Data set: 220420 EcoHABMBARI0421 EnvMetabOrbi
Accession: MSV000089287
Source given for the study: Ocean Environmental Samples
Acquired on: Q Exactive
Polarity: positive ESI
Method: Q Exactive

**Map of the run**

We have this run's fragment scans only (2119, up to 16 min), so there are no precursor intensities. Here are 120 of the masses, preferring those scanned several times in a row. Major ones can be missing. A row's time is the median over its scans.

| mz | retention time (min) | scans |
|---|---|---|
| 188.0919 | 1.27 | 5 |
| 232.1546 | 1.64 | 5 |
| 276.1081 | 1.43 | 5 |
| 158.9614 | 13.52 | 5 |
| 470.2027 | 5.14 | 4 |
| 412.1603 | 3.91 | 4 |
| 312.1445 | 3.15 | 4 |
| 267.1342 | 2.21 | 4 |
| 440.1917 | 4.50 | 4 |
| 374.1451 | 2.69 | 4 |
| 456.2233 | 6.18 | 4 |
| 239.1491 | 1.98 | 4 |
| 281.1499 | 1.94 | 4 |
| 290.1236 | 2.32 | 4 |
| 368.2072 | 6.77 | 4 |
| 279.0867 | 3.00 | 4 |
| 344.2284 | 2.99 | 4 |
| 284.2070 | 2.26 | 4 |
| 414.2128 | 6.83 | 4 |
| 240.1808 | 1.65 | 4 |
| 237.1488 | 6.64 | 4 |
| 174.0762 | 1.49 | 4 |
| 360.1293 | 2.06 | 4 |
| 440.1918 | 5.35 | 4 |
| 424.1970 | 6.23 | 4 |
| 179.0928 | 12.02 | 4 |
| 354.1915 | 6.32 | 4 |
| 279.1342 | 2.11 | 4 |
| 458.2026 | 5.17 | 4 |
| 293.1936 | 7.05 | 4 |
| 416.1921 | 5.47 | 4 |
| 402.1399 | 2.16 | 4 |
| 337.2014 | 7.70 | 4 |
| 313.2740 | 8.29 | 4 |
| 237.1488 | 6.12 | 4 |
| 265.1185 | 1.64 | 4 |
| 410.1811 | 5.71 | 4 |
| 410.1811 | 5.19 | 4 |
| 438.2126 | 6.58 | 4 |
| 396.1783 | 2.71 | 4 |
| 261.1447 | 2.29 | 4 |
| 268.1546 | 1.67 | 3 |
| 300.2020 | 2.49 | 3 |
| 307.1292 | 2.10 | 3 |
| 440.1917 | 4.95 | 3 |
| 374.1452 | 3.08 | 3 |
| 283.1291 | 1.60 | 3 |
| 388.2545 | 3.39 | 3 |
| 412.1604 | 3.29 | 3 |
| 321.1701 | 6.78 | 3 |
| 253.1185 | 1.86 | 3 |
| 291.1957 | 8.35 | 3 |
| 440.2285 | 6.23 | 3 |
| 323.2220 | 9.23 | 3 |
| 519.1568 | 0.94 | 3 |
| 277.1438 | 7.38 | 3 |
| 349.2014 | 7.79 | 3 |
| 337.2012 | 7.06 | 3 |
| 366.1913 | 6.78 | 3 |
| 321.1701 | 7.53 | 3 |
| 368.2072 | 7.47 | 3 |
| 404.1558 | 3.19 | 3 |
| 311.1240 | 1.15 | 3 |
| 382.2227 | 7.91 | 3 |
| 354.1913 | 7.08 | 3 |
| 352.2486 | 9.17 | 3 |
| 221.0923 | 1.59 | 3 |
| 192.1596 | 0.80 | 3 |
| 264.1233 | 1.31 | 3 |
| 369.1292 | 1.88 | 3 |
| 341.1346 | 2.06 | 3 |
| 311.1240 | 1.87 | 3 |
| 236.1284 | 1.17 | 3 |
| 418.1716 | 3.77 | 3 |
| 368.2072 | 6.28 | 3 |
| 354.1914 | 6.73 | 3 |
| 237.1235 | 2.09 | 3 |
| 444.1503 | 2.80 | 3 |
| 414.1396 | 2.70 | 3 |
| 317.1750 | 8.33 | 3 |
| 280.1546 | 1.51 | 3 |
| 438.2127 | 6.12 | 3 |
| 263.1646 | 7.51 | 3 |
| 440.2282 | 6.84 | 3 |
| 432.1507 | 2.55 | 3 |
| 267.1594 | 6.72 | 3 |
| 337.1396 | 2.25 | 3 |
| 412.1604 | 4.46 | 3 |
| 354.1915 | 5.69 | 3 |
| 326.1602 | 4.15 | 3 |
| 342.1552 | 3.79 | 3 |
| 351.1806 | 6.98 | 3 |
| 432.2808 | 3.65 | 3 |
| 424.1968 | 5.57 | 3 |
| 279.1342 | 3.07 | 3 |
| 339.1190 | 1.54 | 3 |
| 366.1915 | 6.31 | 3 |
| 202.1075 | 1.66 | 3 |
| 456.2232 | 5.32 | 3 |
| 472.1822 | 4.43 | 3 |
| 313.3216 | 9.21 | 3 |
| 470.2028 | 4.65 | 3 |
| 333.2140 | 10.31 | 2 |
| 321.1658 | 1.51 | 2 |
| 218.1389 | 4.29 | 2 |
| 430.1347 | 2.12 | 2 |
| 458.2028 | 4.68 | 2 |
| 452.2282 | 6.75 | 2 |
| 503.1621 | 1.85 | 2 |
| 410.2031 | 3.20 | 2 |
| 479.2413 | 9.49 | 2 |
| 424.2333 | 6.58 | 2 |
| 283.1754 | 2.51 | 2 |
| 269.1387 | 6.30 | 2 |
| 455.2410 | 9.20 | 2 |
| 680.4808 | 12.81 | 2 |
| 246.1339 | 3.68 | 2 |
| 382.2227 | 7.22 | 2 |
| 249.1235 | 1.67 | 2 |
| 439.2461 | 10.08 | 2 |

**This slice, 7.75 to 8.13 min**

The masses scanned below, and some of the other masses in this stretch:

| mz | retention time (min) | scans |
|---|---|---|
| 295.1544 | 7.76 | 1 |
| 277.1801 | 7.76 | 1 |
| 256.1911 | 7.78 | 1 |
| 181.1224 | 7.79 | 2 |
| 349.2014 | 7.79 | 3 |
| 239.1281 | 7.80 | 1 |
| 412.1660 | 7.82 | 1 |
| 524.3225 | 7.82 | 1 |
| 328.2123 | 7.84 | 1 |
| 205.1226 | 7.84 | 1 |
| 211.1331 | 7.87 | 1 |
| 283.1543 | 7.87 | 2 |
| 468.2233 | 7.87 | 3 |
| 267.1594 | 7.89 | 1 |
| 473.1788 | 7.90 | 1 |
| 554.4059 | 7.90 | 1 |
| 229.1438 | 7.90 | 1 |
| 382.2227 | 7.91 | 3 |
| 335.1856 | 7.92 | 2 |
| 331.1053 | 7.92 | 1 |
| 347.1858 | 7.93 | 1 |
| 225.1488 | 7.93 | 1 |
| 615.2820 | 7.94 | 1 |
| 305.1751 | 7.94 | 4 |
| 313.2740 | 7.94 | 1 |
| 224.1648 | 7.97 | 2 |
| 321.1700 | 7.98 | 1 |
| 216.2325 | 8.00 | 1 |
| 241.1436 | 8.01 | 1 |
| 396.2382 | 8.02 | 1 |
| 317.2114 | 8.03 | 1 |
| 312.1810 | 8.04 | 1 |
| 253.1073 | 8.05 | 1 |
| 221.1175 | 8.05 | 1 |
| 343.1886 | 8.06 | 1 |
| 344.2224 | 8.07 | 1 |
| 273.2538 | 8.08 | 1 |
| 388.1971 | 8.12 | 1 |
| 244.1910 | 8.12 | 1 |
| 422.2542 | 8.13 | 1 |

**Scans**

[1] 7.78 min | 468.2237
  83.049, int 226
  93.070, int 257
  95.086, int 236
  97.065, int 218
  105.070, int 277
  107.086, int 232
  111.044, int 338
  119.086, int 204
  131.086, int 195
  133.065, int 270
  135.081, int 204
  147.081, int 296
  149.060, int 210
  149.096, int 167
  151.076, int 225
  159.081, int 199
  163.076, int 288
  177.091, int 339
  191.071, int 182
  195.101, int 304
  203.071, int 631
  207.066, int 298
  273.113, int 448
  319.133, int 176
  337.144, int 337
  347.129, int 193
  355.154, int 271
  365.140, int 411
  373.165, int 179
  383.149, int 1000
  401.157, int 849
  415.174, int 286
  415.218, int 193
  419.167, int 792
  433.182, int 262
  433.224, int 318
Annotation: C23H34NO9+; most likely C23H30O9 as [M+NH4]+. No structure assigned. (p = 0.96).
Annotated peaks: 83.049 = C5H7O+; 93.070 = C7H9+; 95.086 = C7H11+; 97.065 = C6H9O+; 105.070 = C8H9+; 107.086 = C8H11+; 111.044 = C6H7O2+; 119.086 = C9H11+; 131.086 = C10H11+; 133.065 = C9H9O+; 135.081 = C9H11O+; 147.081 = C10H11O+; 149.060 = C9H9O2+; 149.096 = C10H13O+; 151.076 = C9H11O2+; 159.081 = C11H11O+; 163.076 = C10H11O2+; 177.091 = C11H13O2+; 191.071 = C11H11O3+; 195.101 = C11H15O3+; 203.071 = C12H11O3+; 207.066 = C11H11O4+; 273.113 = C16H17O4+; 319.133 = C21H19O3+; 337.144 = C21H21O4+; 355.154 = C21H23O5+; 365.140 = C22H21O5+; 373.165 = C21H25O6+; 383.149 = C22H23O6+

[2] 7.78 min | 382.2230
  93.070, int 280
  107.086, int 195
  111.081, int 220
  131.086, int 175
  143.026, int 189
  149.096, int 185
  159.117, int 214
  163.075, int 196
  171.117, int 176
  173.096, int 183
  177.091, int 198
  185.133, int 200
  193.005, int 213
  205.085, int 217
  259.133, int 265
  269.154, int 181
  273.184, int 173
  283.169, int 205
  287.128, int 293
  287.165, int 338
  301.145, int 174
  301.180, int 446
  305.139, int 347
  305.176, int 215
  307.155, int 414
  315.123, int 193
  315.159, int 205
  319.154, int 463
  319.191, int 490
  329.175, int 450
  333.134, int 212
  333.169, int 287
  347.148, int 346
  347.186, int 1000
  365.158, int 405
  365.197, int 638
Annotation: C20H32NO6+; most likely C20H28O6 as [M+NH4]+. No structure assigned. (p = 0.95).
Annotated peaks: 93.070 = C7H9+; 107.086 = C8H11+; 111.081 = C7H11O+; 131.086 = C10H11+; 149.096 = C10H13O+; 159.117 = C12H15+; 163.075 = C10H11O2+; 171.117 = C13H15+; 173.096 = C12H13O+; 177.091 = C11H13O2+; 185.133 = C14H17+; 269.154 = C18H21O2+; 283.169 = C19H23O2+; 287.128 = C17H19O4+; 287.165 = C18H23O3+; 301.145 = C18H21O4+; 301.180 = C19H25O3+; 305.139 = C17H21O5+; 305.176 = C18H25O4+ (C2H7NO2 lost); 307.155 = C17H23O5+ (C3H9NO lost); 315.159 = C19H23O4+; 319.154 = C18H23O5+; 319.191 = C19H27O4+ (CH5NO2 lost); 329.175 = C20H25O4+ (2 H2O + NH3 lost); 333.169 = C19H25O5+; 347.186 = C20H27O5+ (H2O + NH3 lost); 365.197 = C20H29O6+ (NH3 lost)

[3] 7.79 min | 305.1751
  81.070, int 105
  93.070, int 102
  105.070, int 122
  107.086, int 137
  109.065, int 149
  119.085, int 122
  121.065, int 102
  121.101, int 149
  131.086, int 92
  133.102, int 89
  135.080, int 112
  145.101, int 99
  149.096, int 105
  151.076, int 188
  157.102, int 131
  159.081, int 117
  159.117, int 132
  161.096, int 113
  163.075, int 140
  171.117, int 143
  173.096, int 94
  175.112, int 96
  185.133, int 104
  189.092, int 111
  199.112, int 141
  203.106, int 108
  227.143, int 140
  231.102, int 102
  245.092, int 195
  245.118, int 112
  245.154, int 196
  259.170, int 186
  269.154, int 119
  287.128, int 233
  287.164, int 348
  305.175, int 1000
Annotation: Composition C18H25O4+; not identified further. (p = 0.99).
Annotated peaks: 81.070 = C6H9+; 93.070 = C7H9+; 105.070 = C8H9+; 107.086 = C8H11+; 109.065 = C7H9O+; 119.085 = C9H11+; 121.065 = C8H9O+; 121.101 = C9H13+; 131.086 = C10H11+; 133.102 = C10H13+; 135.080 = C9H11O+; 145.101 = C11H13+; 149.096 = C10H13O+; 151.076 = C9H11O2+; 157.102 = C12H13+; 159.081 = C11H11O+; 159.117 = C12H15+; 161.096 = C11H13O+; 163.075 = C10H11O2+; 171.117 = C13H15+; 173.096 = C12H13O+; 175.112 = C12H15O+; 185.133 = C14H17+; 189.092 = C12H13O2+; 199.112 = C14H15O+; 203.106 = C13H15O2+; 227.143 = C16H19O+ (C2H6O3 lost); 231.102 = C14H15O3+ (C4H10O lost); 245.118 = C15H17O3+ (C3H8O lost); 245.154 = C16H21O2+ (C2H4O2 lost); 259.170 = C17H23O2+ (CH2O2 lost); 269.154 = C18H21O2+ (2 H2O lost); 287.164 = C18H23O3+ (H2O lost); 305.175 = precursor

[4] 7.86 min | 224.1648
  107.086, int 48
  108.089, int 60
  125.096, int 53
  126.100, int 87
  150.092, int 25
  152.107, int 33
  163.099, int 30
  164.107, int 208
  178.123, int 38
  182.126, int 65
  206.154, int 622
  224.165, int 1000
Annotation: Composition C13H22NO2+; not identified further. (p = 0.99).
Annotated peaks: 107.086 = C8H11+; 125.096 = C8H13O+ (C5H9NO lost); 150.092 = C9H12NO+ (C4H10O lost); 152.107 = C9H14NO+ (C4H8O lost); 164.107 = C10H14NO+ (C3H8O lost); 178.123 = C11H16NO+ (C2H6O lost); 206.154 = C13H20NO+ (H2O lost); 224.165 = precursor

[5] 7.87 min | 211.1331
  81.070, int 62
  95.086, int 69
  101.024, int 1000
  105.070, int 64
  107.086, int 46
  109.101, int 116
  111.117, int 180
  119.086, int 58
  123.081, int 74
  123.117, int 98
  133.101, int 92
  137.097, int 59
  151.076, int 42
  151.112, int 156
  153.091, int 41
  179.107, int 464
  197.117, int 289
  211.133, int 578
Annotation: Composition C12H19O3+; not identified further. (p = 1.00).
Annotated peaks: 81.070 = C6H9+; 95.086 = C7H11+; 101.024 = C4H5O3+; 105.070 = C8H9+; 107.086 = C8H11+; 109.101 = C8H13+; 111.117 = C8H15+; 119.086 = C9H11+ (C3H8O3 lost); 123.081 = C8H11O+ (C4H8O2 lost); 123.117 = C9H15+ (C3H4O3 lost); 133.101 = C10H13+ (C2H6O3 lost); 137.097 = C9H13O+ (C3H6O2 lost); 151.076 = C9H11O2+ (C3H8O lost); 151.112 = C10H15O+ (C2H4O2 lost); 153.091 = C9H13O2+ (C3H6O lost); 179.107 = C11H15O2+ (CH4O lost); 197.117 = C11H17O3+ (CH2 lost); 211.133 = precursor

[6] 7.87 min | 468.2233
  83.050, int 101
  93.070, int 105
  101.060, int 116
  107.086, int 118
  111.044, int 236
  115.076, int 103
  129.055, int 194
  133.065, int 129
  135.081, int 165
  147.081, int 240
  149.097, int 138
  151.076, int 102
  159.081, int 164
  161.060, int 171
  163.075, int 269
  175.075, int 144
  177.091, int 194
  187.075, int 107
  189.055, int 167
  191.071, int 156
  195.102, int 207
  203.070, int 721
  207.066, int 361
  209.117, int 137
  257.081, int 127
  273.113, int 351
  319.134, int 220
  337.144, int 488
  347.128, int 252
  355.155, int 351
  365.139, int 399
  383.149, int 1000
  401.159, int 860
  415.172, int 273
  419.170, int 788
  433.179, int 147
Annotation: C23H34NO9+; most likely C23H30O9 as [M+NH4]+. No structure assigned. (p = 0.99).
Annotated peaks: 83.050 = C5H7O+; 93.070 = C7H9+; 101.060 = C5H9O2+; 107.086 = C8H11+; 111.044 = C6H7O2+; 115.076 = C6H11O2+; 129.055 = C6H9O3+; 133.065 = C9H9O+; 135.081 = C9H11O+; 147.081 = C10H11O+; 149.097 = C10H13O+; 151.076 = C9H11O2+; 159.081 = C11H11O+; 161.060 = C10H9O2+; 163.075 = C10H11O2+; 175.075 = C11H11O2+; 177.091 = C11H13O2+; 187.075 = C12H11O2+; 189.055 = C11H9O3+; 191.071 = C11H11O3+; 195.102 = C11H15O3+; 203.070 = C12H11O3+; 207.066 = C11H11O4+; 209.117 = C12H17O3+; 257.081 = C15H13O4+; 273.113 = C16H17O4+; 319.134 = C21H19O3+; 337.144 = C21H21O4+; 355.155 = C21H23O5+; 365.139 = C22H21O5+; 383.149 = C22H23O6+; 401.159 = C22H25O7+; 419.170 = C22H27O8+

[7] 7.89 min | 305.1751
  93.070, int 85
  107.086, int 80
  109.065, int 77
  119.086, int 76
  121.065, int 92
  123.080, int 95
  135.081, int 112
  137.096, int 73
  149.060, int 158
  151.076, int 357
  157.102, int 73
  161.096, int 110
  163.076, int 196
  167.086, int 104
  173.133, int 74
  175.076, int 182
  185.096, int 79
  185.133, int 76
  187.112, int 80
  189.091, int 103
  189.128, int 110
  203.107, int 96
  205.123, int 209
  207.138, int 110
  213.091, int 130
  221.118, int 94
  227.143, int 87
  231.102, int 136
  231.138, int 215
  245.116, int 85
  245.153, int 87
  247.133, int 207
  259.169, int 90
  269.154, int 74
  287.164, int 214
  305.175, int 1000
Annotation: Composition C18H25O4+; not identified further. (p = 1.00).
Annotated peaks: 93.070 = C7H9+; 107.086 = C8H11+; 109.065 = C7H9O+; 119.086 = C9H11+; 121.065 = C8H9O+; 123.080 = C8H11O+; 135.081 = C9H11O+; 137.096 = C9H13O+; 149.060 = C9H9O2+; 151.076 = C9H11O2+; 157.102 = C12H13+; 161.096 = C11H13O+; 163.076 = C10H11O2+; 167.086 = C13H11+; 173.133 = C13H17+; 175.076 = C11H11O2+; 185.096 = C13H13O+; 185.133 = C14H17+; 187.112 = C13H15O+; 189.091 = C12H13O2+; 189.128 = C13H17O+; 203.107 = C13H15O2+; 205.123 = C13H17O2+; 207.138 = C13H19O2+ (C5H6O2 lost); 221.118 = C13H17O3+ (C5H8O lost); 227.143 = C16H19O+ (C2H6O3 lost); 231.102 = C14H15O3+ (C4H10O lost); 231.138 = C15H19O2+ (C3H6O2 lost); 245.153 = C16H21O2+ (C2H4O2 lost); 247.133 = C15H19O3+ (C3H6O lost); 259.169 = C17H23O2+ (CH2O2 lost); 269.154 = C18H21O2+ (2 H2O lost); 287.164 = C18H23O3+ (H2O lost); 305.175 = precursor

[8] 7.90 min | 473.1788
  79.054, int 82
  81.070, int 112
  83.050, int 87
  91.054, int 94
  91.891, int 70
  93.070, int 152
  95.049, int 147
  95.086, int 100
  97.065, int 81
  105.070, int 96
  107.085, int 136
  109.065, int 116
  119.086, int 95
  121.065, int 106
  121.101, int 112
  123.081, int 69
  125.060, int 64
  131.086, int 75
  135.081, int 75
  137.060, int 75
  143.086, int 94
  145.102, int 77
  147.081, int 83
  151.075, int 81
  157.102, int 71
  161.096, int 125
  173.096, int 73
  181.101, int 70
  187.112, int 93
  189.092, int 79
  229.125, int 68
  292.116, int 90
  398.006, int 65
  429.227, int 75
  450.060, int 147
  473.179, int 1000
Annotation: Best ion formula, uncertain: C23H30NaO9+. (p = 0.54).
Annotated peaks: 79.054 = C6H7+; 81.070 = C6H9+; 83.050 = C5H7O+; 91.054 = C7H7+; 93.070 = C7H9+; 95.049 = C6H7O+; 95.086 = C7H11+; 97.065 = C6H9O+; 105.070 = C8H9+; 107.085 = C8H11+; 109.065 = C7H9O+; 119.086 = C9H11+; 121.065 = C8H9O+; 121.101 = C9H13+; 123.081 = C8H11O+; 125.060 = C7H9O2+; 131.086 = C10H11+; 135.081 = C9H11O+; 137.060 = C8H9O2+; 143.086 = C11H11+; 145.102 = C11H13+; 147.081 = C10H11O+; 151.075 = C9H11O2+; 157.102 = C12H13+; 161.096 = C11H13O+; 173.096 = C12H13O+; 181.101 = C14H13+; 187.112 = C13H15O+; 189.092 = C12H13O2+; 473.179 = precursor

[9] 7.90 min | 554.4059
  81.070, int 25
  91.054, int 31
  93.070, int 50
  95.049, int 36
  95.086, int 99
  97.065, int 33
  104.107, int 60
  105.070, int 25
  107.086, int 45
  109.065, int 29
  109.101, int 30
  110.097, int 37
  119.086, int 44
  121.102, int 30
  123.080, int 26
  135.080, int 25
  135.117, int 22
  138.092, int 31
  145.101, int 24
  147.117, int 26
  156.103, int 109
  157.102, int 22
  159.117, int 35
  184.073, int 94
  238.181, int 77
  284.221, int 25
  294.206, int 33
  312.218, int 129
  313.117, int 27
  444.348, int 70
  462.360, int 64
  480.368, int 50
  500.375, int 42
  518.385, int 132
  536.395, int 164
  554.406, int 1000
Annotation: Level 4: C31H55NO7 | [M+H]+.
Annotated peaks: 81.070 = C6H9+; 91.054 = C7H7+; 93.070 = C7H9+; 95.049 = C6H7O+; 95.086 = C7H11+; 97.065 = C6H9O+; 104.107 = C5H14NO+; 105.070 = C8H9+; 107.086 = C8H11+; 109.065 = C7H9O+; 109.101 = C8H13+; 110.097 = C7H12N+; 119.086 = C9H11+; 121.102 = C9H13+; 123.080 = C8H11O+; 135.080 = C9H11O+; 135.117 = C10H15+; 138.092 = C8H12NO+; 145.101 = C11H13+; 147.117 = C11H15+; 156.103 = C8H14NO2+; 157.102 = C12H13+; 159.117 = C12H15+; 238.181 = C14H24NO2+; 284.221 = C16H30NO3+; 294.206 = C17H28NO3+; 312.218 = C17H30NO4+; 444.348 = C28H46NO3+; 462.360 = C28H48NO4+ (C3H8O3 lost); 480.368 = C28H50NO5+ (C3H6O2 lost); 500.375 = C31H50NO4+ (3 H2O lost); 518.385 = C31H52NO5+ (2 H2O lost); 536.395 = C31H54NO6+ (H2O lost); 554.406 = precursor

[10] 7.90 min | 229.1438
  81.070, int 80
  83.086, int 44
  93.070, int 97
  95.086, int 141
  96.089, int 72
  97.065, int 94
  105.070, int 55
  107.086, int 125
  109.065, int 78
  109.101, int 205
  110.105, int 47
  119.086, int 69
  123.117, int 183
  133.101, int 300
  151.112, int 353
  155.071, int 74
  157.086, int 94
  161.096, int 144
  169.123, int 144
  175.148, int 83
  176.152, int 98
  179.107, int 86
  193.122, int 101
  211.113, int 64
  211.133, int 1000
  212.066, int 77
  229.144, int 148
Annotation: C12H21O4+; most likely C12H20O4 as [M+H]+. No structure assigned. (p = 0.97).
Annotated peaks: 81.070 = C6H9+; 83.086 = C6H11+; 93.070 = C7H9+; 95.086 = C7H11+; 97.065 = C6H9O+; 105.070 = C8H9+; 107.086 = C8H11+; 109.065 = C7H9O+; 109.101 = C8H13+; 119.086 = C9H11+; 123.117 = C9H15+; 133.101 = C10H13+; 151.112 = C10H15O+ (C2H6O3 lost); 155.071 = C8H11O3+ (C4H10O lost); 157.086 = C8H13O3+ (C4H8O lost); 161.096 = C11H13O+; 169.123 = C10H17O2+ (C2H4O2 lost); 179.107 = C11H15O2+; 193.122 = C12H17O2+ (2 H2O lost); 211.133 = C12H19O3+ (H2O lost); 229.144 = precursor

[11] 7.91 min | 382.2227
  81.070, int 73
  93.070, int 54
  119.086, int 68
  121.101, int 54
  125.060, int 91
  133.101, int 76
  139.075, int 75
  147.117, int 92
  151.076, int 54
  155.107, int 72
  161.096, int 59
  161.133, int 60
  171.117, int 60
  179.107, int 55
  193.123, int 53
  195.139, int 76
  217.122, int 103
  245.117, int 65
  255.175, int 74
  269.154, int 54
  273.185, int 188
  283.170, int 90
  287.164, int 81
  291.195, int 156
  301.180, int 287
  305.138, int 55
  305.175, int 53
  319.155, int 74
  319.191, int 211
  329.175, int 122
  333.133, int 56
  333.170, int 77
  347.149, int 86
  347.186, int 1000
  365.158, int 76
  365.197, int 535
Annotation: C20H32NO6+; most likely C20H28O6 as [M+NH4]+. No structure assigned. (p = 0.98).
Annotated peaks: 81.070 = C6H9+; 93.070 = C7H9+; 119.086 = C9H11+; 121.101 = C9H13+; 125.060 = C7H9O2+; 133.101 = C10H13+; 139.075 = C8H11O2+; 147.117 = C11H15+; 151.076 = C9H11O2+; 155.107 = C9H15O2+; 161.096 = C11H13O+; 161.133 = C12H17+; 171.117 = C13H15+; 179.107 = C11H15O2+; 193.123 = C12H17O2+; 195.139 = C12H19O2+; 217.122 = C14H17O2+; 255.175 = C18H23O+; 269.154 = C18H21O2+; 273.185 = C18H25O2+; 283.170 = C19H23O2+; 287.164 = C18H23O3+; 291.195 = C18H27O3+ (C2H5NO3 lost); 301.180 = C19H25O3+; 305.138 = C17H21O5+; 305.175 = C18H25O4+ (C2H7NO2 lost); 319.155 = C18H23O5+; 319.191 = C19H27O4+ (CH5NO2 lost); 329.175 = C20H25O4+ (2 H2O + NH3 lost); 333.170 = C19H25O5+; 347.186 = C20H27O5+ (H2O + NH3 lost); 365.197 = C20H29O6+ (NH3 lost)

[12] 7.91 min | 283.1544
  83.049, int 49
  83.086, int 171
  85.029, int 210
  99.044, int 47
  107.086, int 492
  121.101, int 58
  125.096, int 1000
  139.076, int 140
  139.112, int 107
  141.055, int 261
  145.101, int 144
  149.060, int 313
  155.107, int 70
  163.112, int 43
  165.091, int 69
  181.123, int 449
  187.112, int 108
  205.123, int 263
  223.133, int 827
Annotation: Composition C15H23O5+; not identified further. (p = 1.00).
Annotated peaks: 83.049 = C5H7O+; 83.086 = C6H11+; 85.029 = C4H5O2+; 99.044 = C5H7O2+; 107.086 = C8H11+; 121.101 = C9H13+; 125.096 = C8H13O+; 139.076 = C8H11O2+; 139.112 = C9H15O+; 141.055 = C7H9O3+; 145.101 = C11H13+; 149.060 = C9H9O2+; 155.107 = C9H15O2+; 163.112 = C11H15O+; 165.091 = C10H13O2+; 181.123 = C11H17O2+; 187.112 = C13H15O+; 205.123 = C13H17O2+ (C2H6O3 lost); 223.133 = C13H19O3+ (C2H4O2 lost)

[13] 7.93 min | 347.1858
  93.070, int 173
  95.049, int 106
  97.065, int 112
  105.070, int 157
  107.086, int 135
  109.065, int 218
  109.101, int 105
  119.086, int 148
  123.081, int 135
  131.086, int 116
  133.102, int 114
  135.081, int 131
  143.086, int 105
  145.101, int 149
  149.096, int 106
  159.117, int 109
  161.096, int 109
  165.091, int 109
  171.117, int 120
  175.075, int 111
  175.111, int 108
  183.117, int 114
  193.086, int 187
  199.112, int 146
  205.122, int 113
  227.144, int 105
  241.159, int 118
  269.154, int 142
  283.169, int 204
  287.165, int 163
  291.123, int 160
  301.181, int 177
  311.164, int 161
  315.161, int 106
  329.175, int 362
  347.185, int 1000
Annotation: Appears at about the same time as scan 2, and the two masses fit one molecule, C20H28O6, as [M+NH4]+ there and [M+H-H2O]+ here. That would make the ion C20H27O5+.
Annotated peaks: 93.070 = C7H9+; 95.049 = C6H7O+; 97.065 = C6H9O+; 105.070 = C8H9+; 107.086 = C8H11+; 109.065 = C7H9O+; 109.101 = C8H13+; 119.086 = C9H11+; 123.081 = C8H11O+; 131.086 = C10H11+; 133.102 = C10H13+; 135.081 = C9H11O+; 143.086 = C11H11+; 145.101 = C11H13+; 149.096 = C10H13O+; 159.117 = C12H15+; 161.096 = C11H13O+; 165.091 = C10H13O2+; 171.117 = C13H15+; 175.075 = C11H11O2+; 175.111 = C12H15O+; 183.117 = C14H15+; 193.086 = C11H13O3+; 199.112 = C14H15O+; 205.122 = C13H17O2+; 227.144 = C16H19O+; 241.159 = C17H21O+; 269.154 = C18H21O2+ (C2H6O3 lost); 283.169 = C19H23O2+ (CH2O2 + H2O lost); 287.165 = C18H23O3+ (C2H4O2 lost); 291.123 = C16H19O5+ (C4H8 lost); 301.181 = C19H25O3+ (CH2O2 lost); 311.164 = C20H23O3+ (2 H2O lost); 329.175 = C20H25O4+ (H2O lost); 347.185 = precursor

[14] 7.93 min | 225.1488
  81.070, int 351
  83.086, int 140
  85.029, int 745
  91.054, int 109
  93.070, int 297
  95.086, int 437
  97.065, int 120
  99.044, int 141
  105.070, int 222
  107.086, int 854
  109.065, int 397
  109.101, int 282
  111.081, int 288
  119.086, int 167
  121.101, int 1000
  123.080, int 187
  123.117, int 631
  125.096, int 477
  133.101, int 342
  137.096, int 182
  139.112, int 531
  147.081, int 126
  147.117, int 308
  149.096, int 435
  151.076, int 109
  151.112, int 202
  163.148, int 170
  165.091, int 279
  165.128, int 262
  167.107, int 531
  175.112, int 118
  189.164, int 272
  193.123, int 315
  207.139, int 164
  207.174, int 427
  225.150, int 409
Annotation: Composition C13H21O3+; not identified further. (p = 1.00).
Annotated peaks: 81.070 = C6H9+; 83.086 = C6H11+; 85.029 = C4H5O2+; 91.054 = C7H7+; 93.070 = C7H9+; 95.086 = C7H11+; 97.065 = C6H9O+; 99.044 = C5H7O2+; 105.070 = C8H9+; 107.086 = C8H11+; 109.065 = C7H9O+; 109.101 = C8H13+; 111.081 = C7H11O+; 119.086 = C9H11+; 121.101 = C9H13+; 123.080 = C8H11O+; 123.117 = C9H15+; 125.096 = C8H13O+; 133.101 = C10H13+ (C3H8O3 lost); 137.096 = C9H13O+ (C4H8O2 lost); 139.112 = C9H15O+ (C4H6O2 lost); 147.081 = C10H11O+; 147.117 = C11H15+ (C2H6O3 lost); 149.096 = C10H13O+ (C3H8O2 lost); 151.076 = C9H11O2+ (C4H10O lost); 151.112 = C10H15O+ (C3H6O2 lost); 163.148 = C12H19+ (CH2O3 lost); 165.091 = C10H13O2+ (C3H8O lost); 165.128 = C11H17O+ (C2H4O2 lost); 167.107 = C10H15O2+ (C3H6O lost); 175.112 = C12H15O+; 193.123 = C12H17O2+ (CH4O lost); 207.139 = C13H19O2+ (H2O lost); 225.150 = precursor

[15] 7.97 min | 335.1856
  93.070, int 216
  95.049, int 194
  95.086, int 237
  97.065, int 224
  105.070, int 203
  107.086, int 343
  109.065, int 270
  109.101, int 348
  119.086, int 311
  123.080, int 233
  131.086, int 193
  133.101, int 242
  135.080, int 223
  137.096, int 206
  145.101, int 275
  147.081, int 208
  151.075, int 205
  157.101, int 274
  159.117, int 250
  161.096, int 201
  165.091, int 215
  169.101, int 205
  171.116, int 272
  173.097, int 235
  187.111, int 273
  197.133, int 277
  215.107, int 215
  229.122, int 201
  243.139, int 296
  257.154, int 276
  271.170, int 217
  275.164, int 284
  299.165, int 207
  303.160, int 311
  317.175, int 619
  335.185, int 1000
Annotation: Composition C19H27O5+; not identified further. (p = 1.00).
Annotated peaks: 93.070 = C7H9+; 95.049 = C6H7O+; 95.086 = C7H11+; 97.065 = C6H9O+; 105.070 = C8H9+; 107.086 = C8H11+; 109.065 = C7H9O+; 109.101 = C8H13+; 119.086 = C9H11+; 123.080 = C8H11O+; 131.086 = C10H11+; 133.101 = C10H13+; 135.080 = C9H11O+; 137.096 = C9H13O+; 145.101 = C11H13+; 147.081 = C10H11O+; 151.075 = C9H11O2+; 157.101 = C12H13+; 159.117 = C12H15+; 161.096 = C11H13O+; 165.091 = C10H13O2+; 169.101 = C13H13+; 171.116 = C13H15+; 173.097 = C12H13O+; 187.111 = C13H15O+; 197.133 = C15H17+; 215.107 = C14H15O2+; 229.122 = C15H17O2+; 243.139 = C16H19O2+ (C3H8O3 lost); 257.154 = C17H21O2+ (C2H6O3 lost); 271.170 = C18H23O2+ (CH2O2 + H2O lost); 275.164 = C17H23O3+ (C2H4O2 lost); 299.165 = C19H23O3+ (2 H2O lost); 303.160 = C18H23O4+ (CH4O lost); 317.175 = C19H25O4+ (H2O lost); 335.185 = precursor

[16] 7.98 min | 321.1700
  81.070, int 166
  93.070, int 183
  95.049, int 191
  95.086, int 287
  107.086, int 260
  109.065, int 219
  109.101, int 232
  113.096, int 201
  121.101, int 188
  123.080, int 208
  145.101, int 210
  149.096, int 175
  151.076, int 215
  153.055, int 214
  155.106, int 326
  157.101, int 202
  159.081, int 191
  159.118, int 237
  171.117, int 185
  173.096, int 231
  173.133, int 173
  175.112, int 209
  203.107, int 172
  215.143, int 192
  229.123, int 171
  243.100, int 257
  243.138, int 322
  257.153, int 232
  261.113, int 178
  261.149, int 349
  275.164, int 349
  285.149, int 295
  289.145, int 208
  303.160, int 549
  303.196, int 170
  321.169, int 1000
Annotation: C18H25O5+; most likely C18H24O5 as [M+H]+. No structure assigned. (p = 0.84).
Annotated peaks: 81.070 = C6H9+; 93.070 = C7H9+; 95.049 = C6H7O+; 95.086 = C7H11+; 107.086 = C8H11+; 109.065 = C7H9O+; 109.101 = C8H13+; 113.096 = C7H13O+; 121.101 = C9H13+; 123.080 = C8H11O+; 145.101 = C11H13+; 149.096 = C10H13O+; 151.076 = C9H11O2+; 153.055 = C8H9O3+; 155.106 = C9H15O2+; 157.101 = C12H13+; 159.081 = C11H11O+; 159.118 = C12H15+; 171.117 = C13H15+; 173.096 = C12H13O+; 173.133 = C13H17+; 175.112 = C12H15O+; 203.107 = C13H15O2+; 215.143 = C15H19O+; 229.123 = C15H17O2+ (C3H8O3 lost); 243.138 = C16H19O2+ (C2H6O3 lost); 261.113 = C15H17O4+ (C3H8O lost); 261.149 = C16H21O3+ (C2H4O2 lost); 275.164 = C17H23O3+ (CH2O2 lost); 285.149 = C18H21O3+ (2 H2O lost); 289.145 = C17H21O4+ (CH4O lost); 303.160 = C18H23O4+ (H2O lost); 321.169 = precursor

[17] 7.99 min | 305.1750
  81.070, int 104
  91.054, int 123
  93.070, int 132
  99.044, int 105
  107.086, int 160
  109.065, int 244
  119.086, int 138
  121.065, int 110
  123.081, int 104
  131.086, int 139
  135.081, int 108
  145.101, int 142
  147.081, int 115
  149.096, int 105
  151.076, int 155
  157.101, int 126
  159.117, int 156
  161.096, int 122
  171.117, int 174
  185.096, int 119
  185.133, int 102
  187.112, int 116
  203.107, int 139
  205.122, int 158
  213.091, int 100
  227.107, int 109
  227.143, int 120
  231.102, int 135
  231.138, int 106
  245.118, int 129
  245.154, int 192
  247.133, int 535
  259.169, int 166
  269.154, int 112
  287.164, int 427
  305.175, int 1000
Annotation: Composition C18H25O4+; not identified further. (p = 1.00).
Annotated peaks: 81.070 = C6H9+; 91.054 = C7H7+; 93.070 = C7H9+; 99.044 = C5H7O2+; 107.086 = C8H11+; 109.065 = C7H9O+; 119.086 = C9H11+; 121.065 = C8H9O+; 123.081 = C8H11O+; 131.086 = C10H11+; 135.081 = C9H11O+; 145.101 = C11H13+; 147.081 = C10H11O+; 149.096 = C10H13O+; 151.076 = C9H11O2+; 157.101 = C12H13+; 159.117 = C12H15+; 161.096 = C11H13O+; 171.117 = C13H15+; 185.096 = C13H13O+; 185.133 = C14H17+; 187.112 = C13H15O+; 203.107 = C13H15O2+; 205.122 = C13H17O2+; 227.107 = C15H15O2+; 227.143 = C16H19O+ (C2H6O3 lost); 231.102 = C14H15O3+ (C4H10O lost); 231.138 = C15H19O2+ (C3H6O2 lost); 245.118 = C15H17O3+ (C3H8O lost); 245.154 = C16H21O2+ (C2H4O2 lost); 247.133 = C15H19O3+ (C3H6O lost); 259.169 = C17H23O2+ (CH2O2 lost); 269.154 = C18H21O2+ (2 H2O lost); 287.164 = C18H23O3+ (H2O lost); 305.175 = precursor

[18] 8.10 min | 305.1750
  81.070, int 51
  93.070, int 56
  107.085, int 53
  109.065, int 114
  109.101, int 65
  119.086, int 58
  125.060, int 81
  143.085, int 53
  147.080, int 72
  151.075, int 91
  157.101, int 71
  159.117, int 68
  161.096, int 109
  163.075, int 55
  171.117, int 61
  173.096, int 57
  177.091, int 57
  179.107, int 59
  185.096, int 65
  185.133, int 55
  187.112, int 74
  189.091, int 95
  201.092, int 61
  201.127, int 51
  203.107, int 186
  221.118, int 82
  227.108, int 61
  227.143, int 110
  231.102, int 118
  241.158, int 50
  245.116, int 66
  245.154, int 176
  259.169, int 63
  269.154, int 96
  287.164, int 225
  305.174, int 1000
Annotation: Composition C18H25O4+; not identified further. (p = 1.00).
Annotated peaks: 81.070 = C6H9+; 93.070 = C7H9+; 107.085 = C8H11+; 109.065 = C7H9O+; 109.101 = C8H13+; 119.086 = C9H11+; 125.060 = C7H9O2+; 143.085 = C11H11+; 147.080 = C10H11O+; 151.075 = C9H11O2+; 157.101 = C12H13+; 159.117 = C12H15+; 161.096 = C11H13O+; 163.075 = C10H11O2+; 171.117 = C13H15+; 173.096 = C12H13O+; 177.091 = C11H13O2+; 179.107 = C11H15O2+; 185.096 = C13H13O+; 185.133 = C14H17+; 187.112 = C13H15O+; 189.091 = C12H13O2+; 201.092 = C13H13O2+; 201.127 = C14H17O+; 203.107 = C13H15O2+; 221.118 = C13H17O3+ (C5H8O lost); 227.108 = C15H15O2+; 227.143 = C16H19O+ (C2H6O3 lost); 231.102 = C14H15O3+ (C4H10O lost); 241.158 = C17H21O+ (CH2O2 + H2O lost); 245.154 = C16H21O2+ (C2H4O2 lost); 259.169 = C17H23O2+ (CH2O2 lost); 269.154 = C18H21O2+ (2 H2O lost); 287.164 = C18H23O3+ (H2O lost); 305.174 = precursor

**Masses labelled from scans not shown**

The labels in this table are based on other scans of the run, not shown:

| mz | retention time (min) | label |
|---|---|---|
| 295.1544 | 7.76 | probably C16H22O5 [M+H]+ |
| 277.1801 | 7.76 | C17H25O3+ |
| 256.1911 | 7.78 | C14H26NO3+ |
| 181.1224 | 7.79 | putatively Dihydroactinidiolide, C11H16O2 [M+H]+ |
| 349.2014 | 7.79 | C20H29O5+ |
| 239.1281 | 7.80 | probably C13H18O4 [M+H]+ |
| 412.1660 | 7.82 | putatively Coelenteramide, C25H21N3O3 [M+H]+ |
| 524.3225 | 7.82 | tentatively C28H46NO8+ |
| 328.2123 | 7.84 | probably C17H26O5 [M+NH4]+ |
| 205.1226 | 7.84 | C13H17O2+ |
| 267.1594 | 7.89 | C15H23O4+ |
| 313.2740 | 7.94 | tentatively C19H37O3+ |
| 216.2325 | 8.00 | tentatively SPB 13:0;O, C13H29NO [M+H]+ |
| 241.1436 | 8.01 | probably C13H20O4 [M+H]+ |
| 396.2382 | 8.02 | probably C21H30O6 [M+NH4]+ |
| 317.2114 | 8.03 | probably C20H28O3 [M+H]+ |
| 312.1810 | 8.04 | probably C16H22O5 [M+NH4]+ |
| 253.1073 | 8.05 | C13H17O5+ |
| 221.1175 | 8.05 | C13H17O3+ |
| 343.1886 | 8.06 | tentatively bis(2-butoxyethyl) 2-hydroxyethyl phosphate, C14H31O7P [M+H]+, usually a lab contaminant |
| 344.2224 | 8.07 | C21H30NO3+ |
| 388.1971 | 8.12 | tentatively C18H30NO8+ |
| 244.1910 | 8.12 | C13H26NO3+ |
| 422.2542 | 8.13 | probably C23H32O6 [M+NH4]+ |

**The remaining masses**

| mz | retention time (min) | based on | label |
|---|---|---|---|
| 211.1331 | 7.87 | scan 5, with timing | probably [M+H-H2O]+ of the molecule that gives 229.1438 (C12H20O4) |
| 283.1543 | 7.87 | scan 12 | C15H23O5+ |
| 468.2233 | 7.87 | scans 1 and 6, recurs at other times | probably C23H30O9 [M+NH4]+ (perhaps background, or a peak's tail) |
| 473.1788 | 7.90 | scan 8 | tentatively C23H30NaO9+ |
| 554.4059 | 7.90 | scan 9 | probably C31H55NO7 [M+H]+ |
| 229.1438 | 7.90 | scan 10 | probably C12H20O4 [M+H]+ |
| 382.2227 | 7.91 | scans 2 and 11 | probably C20H28O6 [M+NH4]+ |
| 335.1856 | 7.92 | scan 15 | C19H27O5+ |
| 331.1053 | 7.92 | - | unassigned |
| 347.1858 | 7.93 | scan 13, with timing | probably [M+H-H2O]+ of the molecule that gives 382.2227 (C20H28O6) |
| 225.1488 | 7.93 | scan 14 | C13H21O3+ |
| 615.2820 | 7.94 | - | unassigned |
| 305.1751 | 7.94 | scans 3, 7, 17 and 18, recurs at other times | C18H25O4+ (perhaps background, or a peak's tail) |
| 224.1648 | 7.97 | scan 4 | C13H22NO2+ |
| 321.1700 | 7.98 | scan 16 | probably C18H24O5 [M+H]+ |
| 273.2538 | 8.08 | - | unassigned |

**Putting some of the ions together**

- At 7.90 min, 2 masses probably come from one molecule, C12H20O4: 229.1438 [M+H]+ and 211.1331 [M+H-H2O]+.
- At 7.91 min, 2 masses probably come from one molecule, C20H28O6: 382.2227 [M+NH4]+ and 347.1858 [M+H-H2O]+.